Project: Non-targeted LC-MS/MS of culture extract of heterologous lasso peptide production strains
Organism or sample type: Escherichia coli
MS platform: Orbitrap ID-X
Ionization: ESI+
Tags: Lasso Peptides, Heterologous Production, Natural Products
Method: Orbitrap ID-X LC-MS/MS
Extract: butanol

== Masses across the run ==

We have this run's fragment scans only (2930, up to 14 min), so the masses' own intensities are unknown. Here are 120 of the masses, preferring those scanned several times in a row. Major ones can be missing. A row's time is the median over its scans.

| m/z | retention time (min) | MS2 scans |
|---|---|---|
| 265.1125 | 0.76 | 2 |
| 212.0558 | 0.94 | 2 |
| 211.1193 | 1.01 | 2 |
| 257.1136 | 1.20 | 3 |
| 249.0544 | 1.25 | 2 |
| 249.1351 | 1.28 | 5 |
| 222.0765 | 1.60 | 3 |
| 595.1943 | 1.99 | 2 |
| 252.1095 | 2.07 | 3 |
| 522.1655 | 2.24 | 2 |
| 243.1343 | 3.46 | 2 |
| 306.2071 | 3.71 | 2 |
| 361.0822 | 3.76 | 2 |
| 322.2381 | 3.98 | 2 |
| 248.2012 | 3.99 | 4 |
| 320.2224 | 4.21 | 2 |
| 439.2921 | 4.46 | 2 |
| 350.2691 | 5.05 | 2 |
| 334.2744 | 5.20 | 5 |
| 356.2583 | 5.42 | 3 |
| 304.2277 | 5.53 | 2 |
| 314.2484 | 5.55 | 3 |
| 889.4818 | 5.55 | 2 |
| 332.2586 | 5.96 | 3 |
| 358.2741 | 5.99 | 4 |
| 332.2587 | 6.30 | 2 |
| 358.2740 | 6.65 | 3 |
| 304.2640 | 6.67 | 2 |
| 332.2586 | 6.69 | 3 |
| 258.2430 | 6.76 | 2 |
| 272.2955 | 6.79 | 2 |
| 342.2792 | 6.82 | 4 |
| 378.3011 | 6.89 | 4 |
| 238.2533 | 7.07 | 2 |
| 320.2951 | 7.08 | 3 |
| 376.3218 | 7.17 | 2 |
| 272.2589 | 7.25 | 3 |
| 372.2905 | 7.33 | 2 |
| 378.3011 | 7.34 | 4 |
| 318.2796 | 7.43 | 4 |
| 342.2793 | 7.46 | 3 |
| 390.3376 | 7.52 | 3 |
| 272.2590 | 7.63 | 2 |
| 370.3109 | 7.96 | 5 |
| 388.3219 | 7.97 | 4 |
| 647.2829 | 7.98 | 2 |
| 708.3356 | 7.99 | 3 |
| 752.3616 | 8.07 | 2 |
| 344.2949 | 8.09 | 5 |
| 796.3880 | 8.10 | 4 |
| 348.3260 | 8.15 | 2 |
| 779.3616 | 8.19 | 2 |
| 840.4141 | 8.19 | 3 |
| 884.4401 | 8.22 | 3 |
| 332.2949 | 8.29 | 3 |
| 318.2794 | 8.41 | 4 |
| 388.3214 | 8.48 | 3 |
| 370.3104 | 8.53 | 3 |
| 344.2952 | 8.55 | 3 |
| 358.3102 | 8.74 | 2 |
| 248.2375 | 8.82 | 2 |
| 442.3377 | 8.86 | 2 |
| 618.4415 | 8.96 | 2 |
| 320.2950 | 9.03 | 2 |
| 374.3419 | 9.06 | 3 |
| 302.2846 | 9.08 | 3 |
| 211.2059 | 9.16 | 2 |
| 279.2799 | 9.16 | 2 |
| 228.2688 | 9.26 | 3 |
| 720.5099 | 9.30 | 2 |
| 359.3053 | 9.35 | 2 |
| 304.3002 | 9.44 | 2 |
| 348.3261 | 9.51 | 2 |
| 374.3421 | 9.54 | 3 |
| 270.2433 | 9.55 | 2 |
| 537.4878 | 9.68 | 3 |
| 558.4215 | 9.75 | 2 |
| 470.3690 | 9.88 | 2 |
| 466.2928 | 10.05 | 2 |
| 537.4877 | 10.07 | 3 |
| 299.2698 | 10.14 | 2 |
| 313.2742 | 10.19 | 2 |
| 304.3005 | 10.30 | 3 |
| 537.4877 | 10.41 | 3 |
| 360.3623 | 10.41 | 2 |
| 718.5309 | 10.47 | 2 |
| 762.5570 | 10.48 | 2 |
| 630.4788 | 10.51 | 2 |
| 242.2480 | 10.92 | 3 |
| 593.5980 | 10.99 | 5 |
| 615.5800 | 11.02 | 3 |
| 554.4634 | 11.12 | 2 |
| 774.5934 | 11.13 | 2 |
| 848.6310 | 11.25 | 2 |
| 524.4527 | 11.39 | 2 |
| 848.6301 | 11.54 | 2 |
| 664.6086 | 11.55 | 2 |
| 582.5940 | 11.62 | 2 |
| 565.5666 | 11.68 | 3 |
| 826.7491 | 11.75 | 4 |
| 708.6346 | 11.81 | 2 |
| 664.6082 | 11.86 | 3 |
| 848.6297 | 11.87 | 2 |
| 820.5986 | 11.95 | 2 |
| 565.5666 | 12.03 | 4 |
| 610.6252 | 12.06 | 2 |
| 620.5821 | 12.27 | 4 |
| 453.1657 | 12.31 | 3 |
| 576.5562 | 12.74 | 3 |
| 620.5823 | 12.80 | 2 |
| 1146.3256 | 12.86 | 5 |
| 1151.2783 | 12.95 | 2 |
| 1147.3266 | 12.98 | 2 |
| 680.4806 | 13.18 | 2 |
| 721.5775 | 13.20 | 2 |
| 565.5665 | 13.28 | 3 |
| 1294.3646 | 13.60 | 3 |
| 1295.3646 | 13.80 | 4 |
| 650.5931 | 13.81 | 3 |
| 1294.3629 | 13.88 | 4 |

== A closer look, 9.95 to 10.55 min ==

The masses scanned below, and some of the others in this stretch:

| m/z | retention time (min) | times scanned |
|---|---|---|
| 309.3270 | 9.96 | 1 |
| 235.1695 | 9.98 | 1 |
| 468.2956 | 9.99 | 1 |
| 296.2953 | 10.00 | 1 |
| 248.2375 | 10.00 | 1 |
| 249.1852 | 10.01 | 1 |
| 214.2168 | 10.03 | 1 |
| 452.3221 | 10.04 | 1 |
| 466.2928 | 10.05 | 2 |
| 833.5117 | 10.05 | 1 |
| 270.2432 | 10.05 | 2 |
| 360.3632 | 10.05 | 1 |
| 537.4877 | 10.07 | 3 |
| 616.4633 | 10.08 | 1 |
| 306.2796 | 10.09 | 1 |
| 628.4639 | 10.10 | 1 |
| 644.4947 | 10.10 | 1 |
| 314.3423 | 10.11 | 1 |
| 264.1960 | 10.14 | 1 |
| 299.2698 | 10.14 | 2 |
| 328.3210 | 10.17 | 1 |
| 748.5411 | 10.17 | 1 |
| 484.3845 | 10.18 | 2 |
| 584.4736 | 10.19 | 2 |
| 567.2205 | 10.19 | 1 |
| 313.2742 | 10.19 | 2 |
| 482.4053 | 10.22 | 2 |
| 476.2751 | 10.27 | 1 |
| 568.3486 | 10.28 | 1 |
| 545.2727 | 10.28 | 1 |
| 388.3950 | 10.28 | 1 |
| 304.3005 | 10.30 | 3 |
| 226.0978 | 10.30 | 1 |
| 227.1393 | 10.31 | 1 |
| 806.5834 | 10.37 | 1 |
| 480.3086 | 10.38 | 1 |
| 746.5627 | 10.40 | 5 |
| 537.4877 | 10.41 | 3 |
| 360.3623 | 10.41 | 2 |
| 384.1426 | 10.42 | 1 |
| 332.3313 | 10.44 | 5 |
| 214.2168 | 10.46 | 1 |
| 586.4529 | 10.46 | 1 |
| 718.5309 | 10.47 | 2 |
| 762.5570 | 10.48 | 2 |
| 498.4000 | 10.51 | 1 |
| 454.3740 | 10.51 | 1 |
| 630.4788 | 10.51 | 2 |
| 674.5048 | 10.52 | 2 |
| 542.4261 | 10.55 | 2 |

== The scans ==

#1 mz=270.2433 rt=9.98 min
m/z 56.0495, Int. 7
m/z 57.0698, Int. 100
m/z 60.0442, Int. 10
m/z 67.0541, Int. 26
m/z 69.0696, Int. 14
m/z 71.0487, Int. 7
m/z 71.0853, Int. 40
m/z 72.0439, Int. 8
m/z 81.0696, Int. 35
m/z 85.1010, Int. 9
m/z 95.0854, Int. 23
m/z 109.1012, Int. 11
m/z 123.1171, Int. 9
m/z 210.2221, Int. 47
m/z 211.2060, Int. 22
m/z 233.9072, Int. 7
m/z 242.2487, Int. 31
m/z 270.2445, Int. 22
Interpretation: Ion formula C16H32NO2+; adduct and structure open.
Annotated peaks:
- 270.2445 C16H32NO2+ precursor
- 211.2060 C14H27O+ (loss of C2H5NO)
- 210.2221 C14H28N+ (loss of C2H4O2)
- 123.1171 C9H15+ (loss of C7H17NO2)
- 109.1012 C8H13+ (loss of C8H19NO2)
- 95.0854 C7H11+ (loss of C9H21NO2)
- 85.1010 C6H13+ (loss of C10H19NO2)
- 81.0696 C6H9+ (loss of C10H23NO2)
- 72.0439 C3H6NO+ (loss of C13H26O)
- 71.0853 C5H11+ (loss of C11H21NO2)
- 71.0487 C4H7O+ (loss of C12H25NO)
- 69.0696 C5H9+
- 67.0541 C5H7+
- 60.0442 C2H6NO+
- 57.0698 C4H9+
- 56.0495 C3H6N+

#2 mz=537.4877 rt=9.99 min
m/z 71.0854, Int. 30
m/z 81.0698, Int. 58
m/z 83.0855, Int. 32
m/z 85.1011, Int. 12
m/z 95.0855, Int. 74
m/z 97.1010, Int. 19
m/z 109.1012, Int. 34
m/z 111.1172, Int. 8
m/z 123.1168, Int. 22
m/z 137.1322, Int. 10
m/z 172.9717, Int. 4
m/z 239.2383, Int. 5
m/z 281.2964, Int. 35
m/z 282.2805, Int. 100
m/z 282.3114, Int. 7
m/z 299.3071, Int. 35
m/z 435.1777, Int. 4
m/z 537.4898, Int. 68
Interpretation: By mass alone: 137.1322 C10H17+, 123.1168 C9H15+, 111.1172 C8H15+, 109.1012 C8H13+, 97.1010 C7H13+, 95.0855 C7H11+, 85.1011 C6H13+, 83.0855 C6H11+, 81.0698 C6H9+, 71.0854 C5H11+.

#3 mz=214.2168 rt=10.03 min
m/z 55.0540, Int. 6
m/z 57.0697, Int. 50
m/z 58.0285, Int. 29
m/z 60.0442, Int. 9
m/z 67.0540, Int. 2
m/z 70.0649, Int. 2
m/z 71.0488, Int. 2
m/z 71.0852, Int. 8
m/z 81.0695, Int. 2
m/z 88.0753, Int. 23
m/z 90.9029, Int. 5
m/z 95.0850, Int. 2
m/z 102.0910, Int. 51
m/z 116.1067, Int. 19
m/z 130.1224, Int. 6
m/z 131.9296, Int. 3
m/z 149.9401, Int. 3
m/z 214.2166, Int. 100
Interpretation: Tentatively N-methyldodecanamide, CCCCCCCCCCCC(=O)NC or a related isomer (C13H27NO, [M+H]+).
Annotated peaks:
- 214.2166 C13H28NO+ precursor
- 130.1224 C7H16NO+ (loss of C6H12)
- 116.1067 C6H14NO+ (loss of C7H14)
- 102.0910 C5H12NO+ (loss of C8H16)
- 95.0850 C7H11+
- 88.0753 C4H10NO+ (loss of C9H18)
- 81.0695 C6H9+
- 71.0852 C5H11+ (loss of C8H17NO)
- 71.0488 C4H7O+ (loss of C9H21N)
- 70.0649 C4H8N+ (loss of C9H20O)
- 67.0540 C5H7+
- 60.0442 C2H6NO+ (loss of C11H22)
- 58.0285 C2H4NO+ (loss of C11H24)
- 57.0697 C4H9+ (loss of C9H19NO)
- 55.0540 C4H7+ (loss of C9H21NO)

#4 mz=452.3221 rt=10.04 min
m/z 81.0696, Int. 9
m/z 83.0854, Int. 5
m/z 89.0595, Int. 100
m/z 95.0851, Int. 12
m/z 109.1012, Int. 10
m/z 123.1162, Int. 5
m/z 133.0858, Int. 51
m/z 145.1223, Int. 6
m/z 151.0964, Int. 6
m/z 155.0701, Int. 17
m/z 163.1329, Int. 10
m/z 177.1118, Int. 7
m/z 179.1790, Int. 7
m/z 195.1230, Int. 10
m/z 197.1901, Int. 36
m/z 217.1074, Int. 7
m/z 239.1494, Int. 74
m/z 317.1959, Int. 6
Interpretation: Best ion formula, uncertain: C22H46NO8+.
Annotated peaks:
- 239.1494 C10H23O6+
- 217.1074 C10H17O5+
- 197.1901 C13H25O+
- 195.1230 C8H19O5+
- 179.1790 C13H23+
- 177.1118 C8H17O4+
- 163.1329 C8H19O3+
- 155.0701 C8H11O3+
- 151.0964 C6H15O4+
- 145.1223 C8H17O2+
- 133.0858 C6H13O3+
- 123.1162 C9H15+
- 109.1012 C8H13+
- 95.0851 C7H11+
- 89.0595 C4H9O2+
- 83.0854 C6H11+
- 81.0696 C6H9+

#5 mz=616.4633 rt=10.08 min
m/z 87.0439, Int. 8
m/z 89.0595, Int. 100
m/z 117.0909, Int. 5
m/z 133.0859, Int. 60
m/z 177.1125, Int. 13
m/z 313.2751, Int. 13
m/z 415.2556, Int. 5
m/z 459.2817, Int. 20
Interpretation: C30H66NO11+; most likely C30H62O11 as [M+NH4]+. No structure assigned. Class: Organooxygen compounds.
Annotated peaks:
- 177.1125 C8H17O4+
- 133.0859 C6H13O3+
- 117.0909 C6H13O2+
- 89.0595 C4H9O2+
- 87.0439 C4H7O2+
Possible structures for C30H62O11 [M+NH4]+ (probability):
- CCCCCCCCCCOCCOCCOCCOCCOCCOCCOCCOCCOCCOCCO: 0.60
- other: 0.40

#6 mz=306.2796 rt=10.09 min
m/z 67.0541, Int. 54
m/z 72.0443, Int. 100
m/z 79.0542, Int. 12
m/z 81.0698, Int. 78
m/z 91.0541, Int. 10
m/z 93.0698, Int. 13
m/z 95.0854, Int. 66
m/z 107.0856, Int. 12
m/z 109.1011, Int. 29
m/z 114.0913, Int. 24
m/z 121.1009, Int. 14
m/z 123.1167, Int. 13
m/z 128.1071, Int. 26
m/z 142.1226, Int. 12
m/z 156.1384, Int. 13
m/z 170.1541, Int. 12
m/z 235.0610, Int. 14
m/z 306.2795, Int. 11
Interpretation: Probably FA 18:3 amide of dimethylamine, C20H35NO, as [M+H]+.
Annotated peaks:
- 306.2795 C20H36NO+ precursor
- 170.1541 C10H20NO+ (loss of C10H16)
- 156.1384 C9H18NO+ (loss of C11H18)
- 142.1226 C8H16NO+ (loss of C12H20)
- 128.1071 C7H14NO+ (loss of C13H22)
- 123.1167 C9H15+ (loss of C11H21NO)
- 121.1009 C9H13+ (loss of C11H23NO)
- 114.0913 C6H12NO+ (loss of C14H24)
- 109.1011 C8H13+ (loss of C12H23NO)
- 107.0856 C8H11+ (loss of C12H25NO)
- 95.0854 C7H11+
- 93.0698 C7H9+
- 91.0541 C7H7+
- 81.0698 C6H9+
- 79.0542 C6H7+
- 72.0443 C3H6NO+
- 67.0541 C5H7+

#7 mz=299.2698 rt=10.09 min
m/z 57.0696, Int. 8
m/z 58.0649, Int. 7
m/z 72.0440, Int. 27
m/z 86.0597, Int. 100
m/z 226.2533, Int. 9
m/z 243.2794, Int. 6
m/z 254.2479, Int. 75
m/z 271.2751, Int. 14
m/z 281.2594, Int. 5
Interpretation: Ion formula C17H35N2O2+; adduct and structure open.
Annotated peaks:
- 281.2594 C17H33N2O+ (loss of H2O)
- 271.2751 C16H35N2O+ (loss of CO)
- 254.2479 C16H32NO+ (loss of CH3NO)
- 243.2794 C15H35N2+ (loss of C2O2)
- 226.2533 C15H32N+ (loss of C2H3NO2)
- 86.0597 C4H8NO+
- 72.0440 C3H6NO+
- 58.0649 C3H8N+
- 57.0696 C4H9+

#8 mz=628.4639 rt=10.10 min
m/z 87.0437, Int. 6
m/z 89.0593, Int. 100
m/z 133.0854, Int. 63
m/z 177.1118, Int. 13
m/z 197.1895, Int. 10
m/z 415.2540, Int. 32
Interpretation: C31H66NO11+; most likely C31H62O11 as [M+NH4]+. No structure assigned.
Annotated peaks:
- 415.2540 C18H39O10+
- 197.1895 C13H25O+
- 177.1118 C8H17O4+
- 133.0854 C6H13O3+
- 89.0593 C4H9O2+
- 87.0437 C4H7O2+

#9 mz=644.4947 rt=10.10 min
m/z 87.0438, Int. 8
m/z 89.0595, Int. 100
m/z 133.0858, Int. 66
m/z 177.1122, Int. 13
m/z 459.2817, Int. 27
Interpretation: C32H70NO11+; most likely C32H66O11 as [M+NH4]+. No structure assigned.
Annotated peaks:
- 177.1122 C8H17O4+
- 133.0858 C6H13O3+
- 89.0595 C4H9O2+
- 87.0438 C4H7O2+
Possible structures for C32H66O11 [M+NH4]+ (probability):
- CCCCCCCCCCCCOCCOCCOCCOCCOCCOCCOCCOCCOCCOCCO: 0.37
- CC(C)CC(C)CC(CC(C)C)OCCOCCOCCOCCOCCOCCOCCOCCOCCOCCO: 0.06
- CCCCCCCCCCC(C)OCCOCCOCCOCCOCCOCCOCCOCCOCCOCCO (in silico): 0.04
- other: 0.53

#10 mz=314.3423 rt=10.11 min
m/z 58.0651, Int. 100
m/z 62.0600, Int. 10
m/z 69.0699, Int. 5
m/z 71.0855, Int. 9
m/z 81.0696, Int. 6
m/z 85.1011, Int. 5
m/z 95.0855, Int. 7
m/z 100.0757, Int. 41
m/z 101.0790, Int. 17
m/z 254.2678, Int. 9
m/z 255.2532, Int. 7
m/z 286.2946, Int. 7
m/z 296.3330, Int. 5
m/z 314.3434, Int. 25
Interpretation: Best ion formula, uncertain: C20H44NO+.
Annotated peaks:
- 314.3434 C20H44NO+ precursor
- 95.0855 C7H11+
- 85.1011 C6H13+
- 81.0696 C6H9+
- 71.0855 C5H11+
- 69.0699 C5H9+
- 62.0600 C2H8NO+
- 58.0651 C3H8N+
Possible structures for C20H43NO [M+H]+ (probability):
- Paecilaminol, CCC(C)CC(C)CCCCCCCCCCC(O)C(C)N: 0.14
- 1-(diethylamino)hexadecan-2-ol, CCCCCCCCCCCCCCC(O)CN(CC)CC: 0.03
- other: 0.83

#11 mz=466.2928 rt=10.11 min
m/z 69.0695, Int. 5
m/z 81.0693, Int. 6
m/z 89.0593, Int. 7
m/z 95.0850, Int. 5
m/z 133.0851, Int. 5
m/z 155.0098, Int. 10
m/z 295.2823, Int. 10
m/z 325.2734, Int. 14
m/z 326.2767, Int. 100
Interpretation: Ion formula C22H45NO7P+; adduct and structure open.

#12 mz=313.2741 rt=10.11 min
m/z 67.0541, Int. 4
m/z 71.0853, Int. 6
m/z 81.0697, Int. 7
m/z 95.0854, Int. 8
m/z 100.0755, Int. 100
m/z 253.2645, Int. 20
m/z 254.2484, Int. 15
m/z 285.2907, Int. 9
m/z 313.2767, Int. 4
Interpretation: Ion formula C19H37O3+; adduct and structure open. A better scan would help confirm this. Some main peaks are unassigned, so the spectrum may be mixed.

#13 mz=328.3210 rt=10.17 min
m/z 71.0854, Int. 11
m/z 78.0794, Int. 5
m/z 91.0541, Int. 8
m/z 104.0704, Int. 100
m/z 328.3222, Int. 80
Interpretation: Ion formula C20H42NO2+; adduct and structure open.
Annotated peaks:
- 328.3222 C20H42NO2+ precursor
- 104.0704 C4H10NO2+
- 91.0541 C7H7+
- 71.0854 C5H11+
Possible structures for C20H41NO2 [M+H]+ (probability):
- carboxymethyl-hexadecyl-dimethylazanium, CCCCCCCCCCCCCCCC[N+](C)(C)CC(=O)[O-]: 0.43
- other: 0.57

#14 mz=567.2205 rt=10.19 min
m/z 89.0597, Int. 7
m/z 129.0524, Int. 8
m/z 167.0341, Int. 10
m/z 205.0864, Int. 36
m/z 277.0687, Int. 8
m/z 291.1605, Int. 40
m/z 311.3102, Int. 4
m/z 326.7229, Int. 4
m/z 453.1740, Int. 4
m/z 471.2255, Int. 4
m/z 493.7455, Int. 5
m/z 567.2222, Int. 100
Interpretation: C29H36NaO10+; most likely C29H36O10 as [M+Na]+. No structure assigned.
Annotated peaks:
- 567.2222 C29H36NaO10+ precursor
- 277.0687 C12H14NaO6+
- 205.0864 C12H13O3+
- 167.0341 C8H7O4+
- 129.0524 C4H10NaO3+
- 89.0597 C4H9O2+

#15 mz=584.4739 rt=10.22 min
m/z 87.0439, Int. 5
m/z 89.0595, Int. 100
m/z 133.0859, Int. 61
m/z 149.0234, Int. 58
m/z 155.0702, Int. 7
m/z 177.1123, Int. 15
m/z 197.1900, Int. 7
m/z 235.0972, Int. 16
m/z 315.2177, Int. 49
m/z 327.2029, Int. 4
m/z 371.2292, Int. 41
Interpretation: Tentatively CCCCCCCCCCCCCCOCCOCCOCCOCCOCCOCCOCCOCCO or a related isomer (C30H62O9, [M+NH4]+). Class: Organooxygen compounds.
Annotated peaks:
- 197.1900 C13H25O+
- 177.1123 C8H17O4+
- 155.0702 C8H11O3+
- 149.0234 C8H5O3+
- 133.0859 C6H13O3+
- 89.0595 C4H9O2+
- 87.0439 C4H7O2+

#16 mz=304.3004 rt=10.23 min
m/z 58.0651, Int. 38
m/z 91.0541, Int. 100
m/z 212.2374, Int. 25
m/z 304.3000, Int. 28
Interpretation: Benzododecinium, CCCCCCCCCCCC[N+](C)(C)Cc1ccccc1 or a close isomer (C21H38N, [M]+).
Annotated peaks:
- 304.3000 C21H38N+ precursor
- 212.2374 C14H30N+ (loss of C7H8)
- 91.0541 C7H7+
- 58.0651 C3H8N+

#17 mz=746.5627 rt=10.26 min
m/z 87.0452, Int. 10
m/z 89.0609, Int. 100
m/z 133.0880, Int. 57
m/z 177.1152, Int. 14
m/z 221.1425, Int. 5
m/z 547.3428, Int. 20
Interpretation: Best ion formula, uncertain: C37H80NO13+. A better scan would help confirm this.

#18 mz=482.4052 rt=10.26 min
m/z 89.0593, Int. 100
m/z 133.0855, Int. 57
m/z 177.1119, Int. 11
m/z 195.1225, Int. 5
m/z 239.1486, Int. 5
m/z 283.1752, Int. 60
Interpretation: C25H56NO7+; most likely C25H52O7 as [M+NH4]+. No structure assigned.
Annotated peaks:
- 283.1752 C12H27O7+ (loss of C13H29N)
- 239.1486 C10H23O6+
- 195.1225 C8H19O5+
Possible structures for C25H52O7 [M+NH4]+ (probability):
- CCCCCCCCCCCCCOCCOCCOCCOCCOCCOCCO: 0.27
- CCCCCCCCCCCC(C)OCCOCCOCCOCCOCCOCCO (in silico): 0.08
- other: 0.65

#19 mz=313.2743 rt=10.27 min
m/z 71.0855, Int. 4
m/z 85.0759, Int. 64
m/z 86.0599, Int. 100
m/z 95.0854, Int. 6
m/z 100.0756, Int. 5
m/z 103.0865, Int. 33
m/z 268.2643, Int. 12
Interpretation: Ion formula C19H37O3+; adduct and structure open. A better scan would help confirm this. Some main peaks are unassigned, so the spectrum may be mixed.

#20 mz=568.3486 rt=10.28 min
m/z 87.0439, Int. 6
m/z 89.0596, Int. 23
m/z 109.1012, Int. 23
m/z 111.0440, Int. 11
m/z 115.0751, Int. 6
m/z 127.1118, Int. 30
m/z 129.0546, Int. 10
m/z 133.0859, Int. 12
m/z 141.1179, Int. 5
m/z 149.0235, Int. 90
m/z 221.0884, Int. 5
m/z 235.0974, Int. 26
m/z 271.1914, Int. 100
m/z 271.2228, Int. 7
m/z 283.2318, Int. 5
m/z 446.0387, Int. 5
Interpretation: By mass alone: 133.0859 C6H13O3+, 129.0546 C6H9O3+, 127.1118 C8H15O+, 115.0751 C6H11O2+, 111.0440 C6H7O2+, 109.1012 C8H13+, 89.0596 C4H9O2+, 87.0439 C4H7O2+. Commonly read as 89.0596 (polyethylene glycol unit), though other structures fit.

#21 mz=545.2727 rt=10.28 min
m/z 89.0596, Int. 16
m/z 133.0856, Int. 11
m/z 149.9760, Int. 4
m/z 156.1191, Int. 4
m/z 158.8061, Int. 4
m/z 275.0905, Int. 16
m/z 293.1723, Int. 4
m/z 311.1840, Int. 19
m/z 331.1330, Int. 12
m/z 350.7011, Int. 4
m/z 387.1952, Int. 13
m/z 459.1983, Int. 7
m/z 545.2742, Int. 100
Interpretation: Best ion formula, uncertain: C28H42NaO9+.
Annotated peaks:
- 545.2742 C28H42NaO9+ precursor
- 459.1983 C23H32NaO8+ (loss of C5H10O)
- 387.1952 C26H27O3+
- 293.1723 C15H26NaO4+
- 275.0905 C15H15O5+
- 133.0856 C6H13O3+
- 89.0596 C4H9O2+

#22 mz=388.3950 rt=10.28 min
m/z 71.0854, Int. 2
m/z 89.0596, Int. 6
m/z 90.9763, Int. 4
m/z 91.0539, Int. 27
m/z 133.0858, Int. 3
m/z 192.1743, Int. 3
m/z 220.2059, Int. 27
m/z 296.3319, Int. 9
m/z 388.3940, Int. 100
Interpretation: [M]+ of C27H50N; probably N-Benzyldimethylstearyl ammonium, CCCCCCCCCCCCCCCCCC[N+](C)(C)Cc1ccccc1 or a near isomer.
Annotated peaks:
- 388.3940 C27H50N+ precursor
- 220.2059 C15H26N+ (loss of C12H24)
- 192.1743 C13H22N+ (loss of C14H28)
- 91.0539 C7H7+
- 71.0854 C5H11+

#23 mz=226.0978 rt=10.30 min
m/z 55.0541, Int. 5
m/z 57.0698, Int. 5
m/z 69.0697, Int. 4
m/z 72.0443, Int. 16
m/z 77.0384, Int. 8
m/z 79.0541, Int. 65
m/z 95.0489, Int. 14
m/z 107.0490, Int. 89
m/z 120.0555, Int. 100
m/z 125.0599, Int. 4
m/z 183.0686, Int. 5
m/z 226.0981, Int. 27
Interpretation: C13H11N3O, seen as [M+H]+. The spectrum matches Drometrizole, Cc1ccc(O)c(-n2nc3ccccc3n2)c1 (MSI level 2).
Annotated peaks:
- 226.0981 C13H12N3O+ precursor
- 120.0555 C6H6N3+ (loss of C7H6O)
- 107.0490 C7H7O+ (loss of C6H5N3)
- 95.0489 C6H7O+ (loss of C7H5N3)
- 79.0541 C6H7+ (loss of C7H5N3O)
- 77.0384 C6H5+ phenyl

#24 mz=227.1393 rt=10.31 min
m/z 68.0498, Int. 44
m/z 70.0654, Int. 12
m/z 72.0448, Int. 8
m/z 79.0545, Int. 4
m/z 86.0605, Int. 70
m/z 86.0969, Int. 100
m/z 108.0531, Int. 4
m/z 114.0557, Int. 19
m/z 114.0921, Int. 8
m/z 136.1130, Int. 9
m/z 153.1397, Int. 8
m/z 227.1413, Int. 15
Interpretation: [M+H]+ of C11H18N2O3; probably cyclo(L-Leu-L-4-Hyp), CC(C)CC1NC(=O)C2CC(O)CN2C1=O or a near isomer. Class: Carboxylic acids and derivatives.
Annotated peaks:
- 227.1413 C11H19N2O3+ precursor
- 114.0921 C6H12NO+ (loss of C5H7NO2)
- 114.0557 C5H8NO2+ (loss of C6H11NO)
- 86.0969 C5H12N+ (loss of C6H7NO3)
- 86.0605 C4H8NO+ (loss of C7H11NO2)
- 79.0545 C6H7+ (loss of C5H12N2O3)
- 72.0448 C3H6NO+ (loss of C8H13NO2)
- 70.0654 C4H8N+ (loss of C7H11NO3)
- 68.0498 C4H6N+ (loss of C7H13NO3)
Possible structures for C11H18N2O3 [M+H]+ (probability):
- cyclo(L-Leu-L-4-Hyp), CC(C)CC1NC(=O)C2CC(O)CN2C1=O: 0.42
- CC(C)CC1NC(=O)C2C(O)CCN2C1=O: 0.26
- CCC(C)C1NC(=O)C2C(O)CCN2C1=O: 0.05
- CCC(C)C1NC(=O)C2CCC(O)N2C1=O: 0.04
- CC(C)CC1N=C(O)C2CCC(O)N2C1=O: 0.03
- other: 0.20

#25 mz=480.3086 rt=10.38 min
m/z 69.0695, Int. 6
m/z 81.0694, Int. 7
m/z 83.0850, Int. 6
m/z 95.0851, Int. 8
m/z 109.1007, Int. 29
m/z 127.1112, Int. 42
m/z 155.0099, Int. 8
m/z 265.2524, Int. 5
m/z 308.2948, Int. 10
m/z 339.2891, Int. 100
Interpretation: Lipid: LPE 18:1 (C23H46NO7P, [M+H]+).
Annotated peaks:
- 339.2891 C21H39O3+ (loss of C2H8NO4P)
- 308.2948 C20H38NO+ (loss of C3H9O6P)
- 265.2524 C18H33O+
- 155.0099 C3H8O5P+
- 127.1112 C8H15O+
- 109.1007 C8H13+
- 95.0851 C7H11+
- 83.0850 C6H11+
- 81.0694 C6H9+
- 69.0695 C5H9+

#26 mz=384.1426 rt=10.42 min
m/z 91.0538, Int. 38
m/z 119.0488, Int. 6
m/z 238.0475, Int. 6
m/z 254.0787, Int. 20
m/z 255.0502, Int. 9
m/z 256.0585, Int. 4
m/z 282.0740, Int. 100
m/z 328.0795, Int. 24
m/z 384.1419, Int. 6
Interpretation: [M+H]+ of C19H20F3NO4; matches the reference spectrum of CCCCOC(=O)C(C)Oc1ccc(Oc2ccc(C(F)(F)F)cn2)cc1.
Annotated peaks:
- 384.1419 C19H21F3NO4+ precursor
- 328.0795 C15H13F3NO4+ (loss of C4H8)
- 282.0740 C14H11F3NO2+ (loss of C5H10O2)
- 256.0585 C12H9F3NO2+ (loss of C7H12O2)
- 254.0787 C13H11F3NO+ (loss of C6H10O3)
- 238.0475 C12H7F3NO+ (loss of C7H14O3)
- 119.0488 C8H7O+
- 91.0538 C7H7+

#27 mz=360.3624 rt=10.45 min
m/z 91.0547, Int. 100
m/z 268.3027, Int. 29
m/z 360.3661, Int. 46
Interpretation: Ion formula C25H46N+; adduct and structure open.
Annotated peaks:
- 360.3661 C25H46N+ precursor
- 91.0547 C7H7+

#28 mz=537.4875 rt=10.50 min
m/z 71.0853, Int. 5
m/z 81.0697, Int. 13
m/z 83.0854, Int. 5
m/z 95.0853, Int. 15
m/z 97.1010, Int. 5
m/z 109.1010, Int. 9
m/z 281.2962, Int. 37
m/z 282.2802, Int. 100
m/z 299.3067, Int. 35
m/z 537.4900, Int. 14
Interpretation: By mass alone: 109.1010 C8H13+, 97.1010 C7H13+, 95.0853 C7H11+, 83.0854 C6H11+, 81.0697 C6H9+, 71.0853 C5H11+.

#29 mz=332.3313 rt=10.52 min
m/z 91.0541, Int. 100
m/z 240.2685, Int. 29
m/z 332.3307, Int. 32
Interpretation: Tentatively Benzyl-dimethyl-tetradecylammonium, CCCCCCCCCCCCCC[N+](C)(C)Cc1ccccc1 or a related isomer (C23H42N, [M]+). Class: Benzene and substituted derivatives.
Annotated peaks:
- 332.3307 C23H42N+ precursor
- 240.2685 C16H34N+ (loss of C7H8)
- 91.0541 C7H7+

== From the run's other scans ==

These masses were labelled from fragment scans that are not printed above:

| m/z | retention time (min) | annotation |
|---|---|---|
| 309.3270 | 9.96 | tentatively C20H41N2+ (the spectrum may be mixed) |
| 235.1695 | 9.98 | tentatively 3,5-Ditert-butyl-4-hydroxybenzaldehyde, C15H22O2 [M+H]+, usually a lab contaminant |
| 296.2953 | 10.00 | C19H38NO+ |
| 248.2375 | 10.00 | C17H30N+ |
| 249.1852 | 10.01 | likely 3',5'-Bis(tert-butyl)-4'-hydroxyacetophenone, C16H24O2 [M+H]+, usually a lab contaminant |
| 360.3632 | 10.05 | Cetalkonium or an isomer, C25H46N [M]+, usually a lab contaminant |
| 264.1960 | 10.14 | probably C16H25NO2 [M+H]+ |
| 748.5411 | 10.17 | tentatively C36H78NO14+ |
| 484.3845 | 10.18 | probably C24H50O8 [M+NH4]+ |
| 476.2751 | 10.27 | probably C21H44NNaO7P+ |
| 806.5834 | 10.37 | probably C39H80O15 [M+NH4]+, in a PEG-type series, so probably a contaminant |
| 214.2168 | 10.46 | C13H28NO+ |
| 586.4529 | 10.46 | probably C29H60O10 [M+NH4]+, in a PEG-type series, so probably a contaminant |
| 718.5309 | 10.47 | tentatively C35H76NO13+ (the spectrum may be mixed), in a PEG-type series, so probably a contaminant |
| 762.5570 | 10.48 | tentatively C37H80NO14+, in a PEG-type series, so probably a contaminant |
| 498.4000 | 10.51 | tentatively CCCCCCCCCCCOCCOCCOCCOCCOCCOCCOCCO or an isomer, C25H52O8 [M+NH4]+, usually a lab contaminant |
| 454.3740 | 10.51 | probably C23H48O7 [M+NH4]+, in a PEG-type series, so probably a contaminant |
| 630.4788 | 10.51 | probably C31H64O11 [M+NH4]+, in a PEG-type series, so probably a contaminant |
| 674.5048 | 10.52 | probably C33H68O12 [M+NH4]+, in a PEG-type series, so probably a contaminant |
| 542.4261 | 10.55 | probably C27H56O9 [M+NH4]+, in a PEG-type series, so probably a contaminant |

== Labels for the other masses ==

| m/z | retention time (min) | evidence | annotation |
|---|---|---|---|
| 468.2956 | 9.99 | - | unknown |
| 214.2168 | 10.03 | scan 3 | tentatively N-methyldodecanamide or an isomer, C13H27NO [M+H]+ |
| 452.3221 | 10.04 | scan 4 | tentatively C22H46NO8+ |
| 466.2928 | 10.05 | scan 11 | probably C22H45NO7P+ |
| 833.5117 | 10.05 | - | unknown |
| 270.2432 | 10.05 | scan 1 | C16H32NO2+ |
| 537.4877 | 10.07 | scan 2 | unknown |
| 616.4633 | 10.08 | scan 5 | probably C30H62O11 [M+NH4]+ |
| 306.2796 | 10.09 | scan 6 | likely FA 18:3 amide of dimethylamine, C20H35NO [M+H]+ |
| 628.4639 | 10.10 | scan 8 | probably C31H62O11 [M+NH4]+ |
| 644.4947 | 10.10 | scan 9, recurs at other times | probably C32H66O11 [M+NH4]+ (perhaps background, or a peak's tail) |
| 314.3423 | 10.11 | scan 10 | tentatively C20H44NO+ |
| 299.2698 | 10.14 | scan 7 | C17H35N2O2+ |
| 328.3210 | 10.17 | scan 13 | C20H42NO2+ |
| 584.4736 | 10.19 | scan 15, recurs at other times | tentatively CCCCCCCCCCCCCCOCCOCCOCCOCCOCCOCCOCCOCCO or an isomer, C30H62O9 [M+NH4]+, usually a lab contaminant (perhaps background, or a peak's tail) |
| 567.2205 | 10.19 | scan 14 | probably C29H36O10 [M+Na]+ |
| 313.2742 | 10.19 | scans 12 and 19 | probably C19H37O3+ (the spectrum may be mixed) |
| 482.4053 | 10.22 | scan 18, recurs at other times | probably C25H52O7 [M+NH4]+ (perhaps background, or a peak's tail) |
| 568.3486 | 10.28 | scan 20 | unknown |
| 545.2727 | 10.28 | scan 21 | tentatively C28H42NaO9+ |
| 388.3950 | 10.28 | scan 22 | likely N-Benzyldimethylstearyl ammonium or an isomer, C27H50N [M]+, usually a lab contaminant |
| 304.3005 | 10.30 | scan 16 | Benzododecinium or an isomer, C21H38N [M]+, usually a lab contaminant |
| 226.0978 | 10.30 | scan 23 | putatively Drometrizole, C13H11N3O [M+H]+, usually a lab contaminant |
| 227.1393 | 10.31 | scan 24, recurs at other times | likely cyclo(L-Leu-L-4-Hyp) or an isomer, C11H18N2O3 [M+H]+ (perhaps background, or a peak's tail) |
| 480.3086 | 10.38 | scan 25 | LPE 18:1, C23H46NO7P [M+H]+ |
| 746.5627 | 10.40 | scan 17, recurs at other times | tentatively C37H80NO13+ (perhaps background, or a peak's tail) |
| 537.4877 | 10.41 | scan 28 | unknown |
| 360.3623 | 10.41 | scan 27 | C25H46N+ |
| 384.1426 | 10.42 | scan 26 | putatively CCCCOC(=O)C(C)Oc1ccc(Oc2ccc(C(F)(F)F)cn2)cc1, C19H20F3NO4 [M+H]+ |
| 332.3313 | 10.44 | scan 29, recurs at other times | tentatively Benzyl-dimethyl-tetradecylammonium or an isomer, C23H42N [M]+, usually a lab contaminant (perhaps background, or a peak's tail) |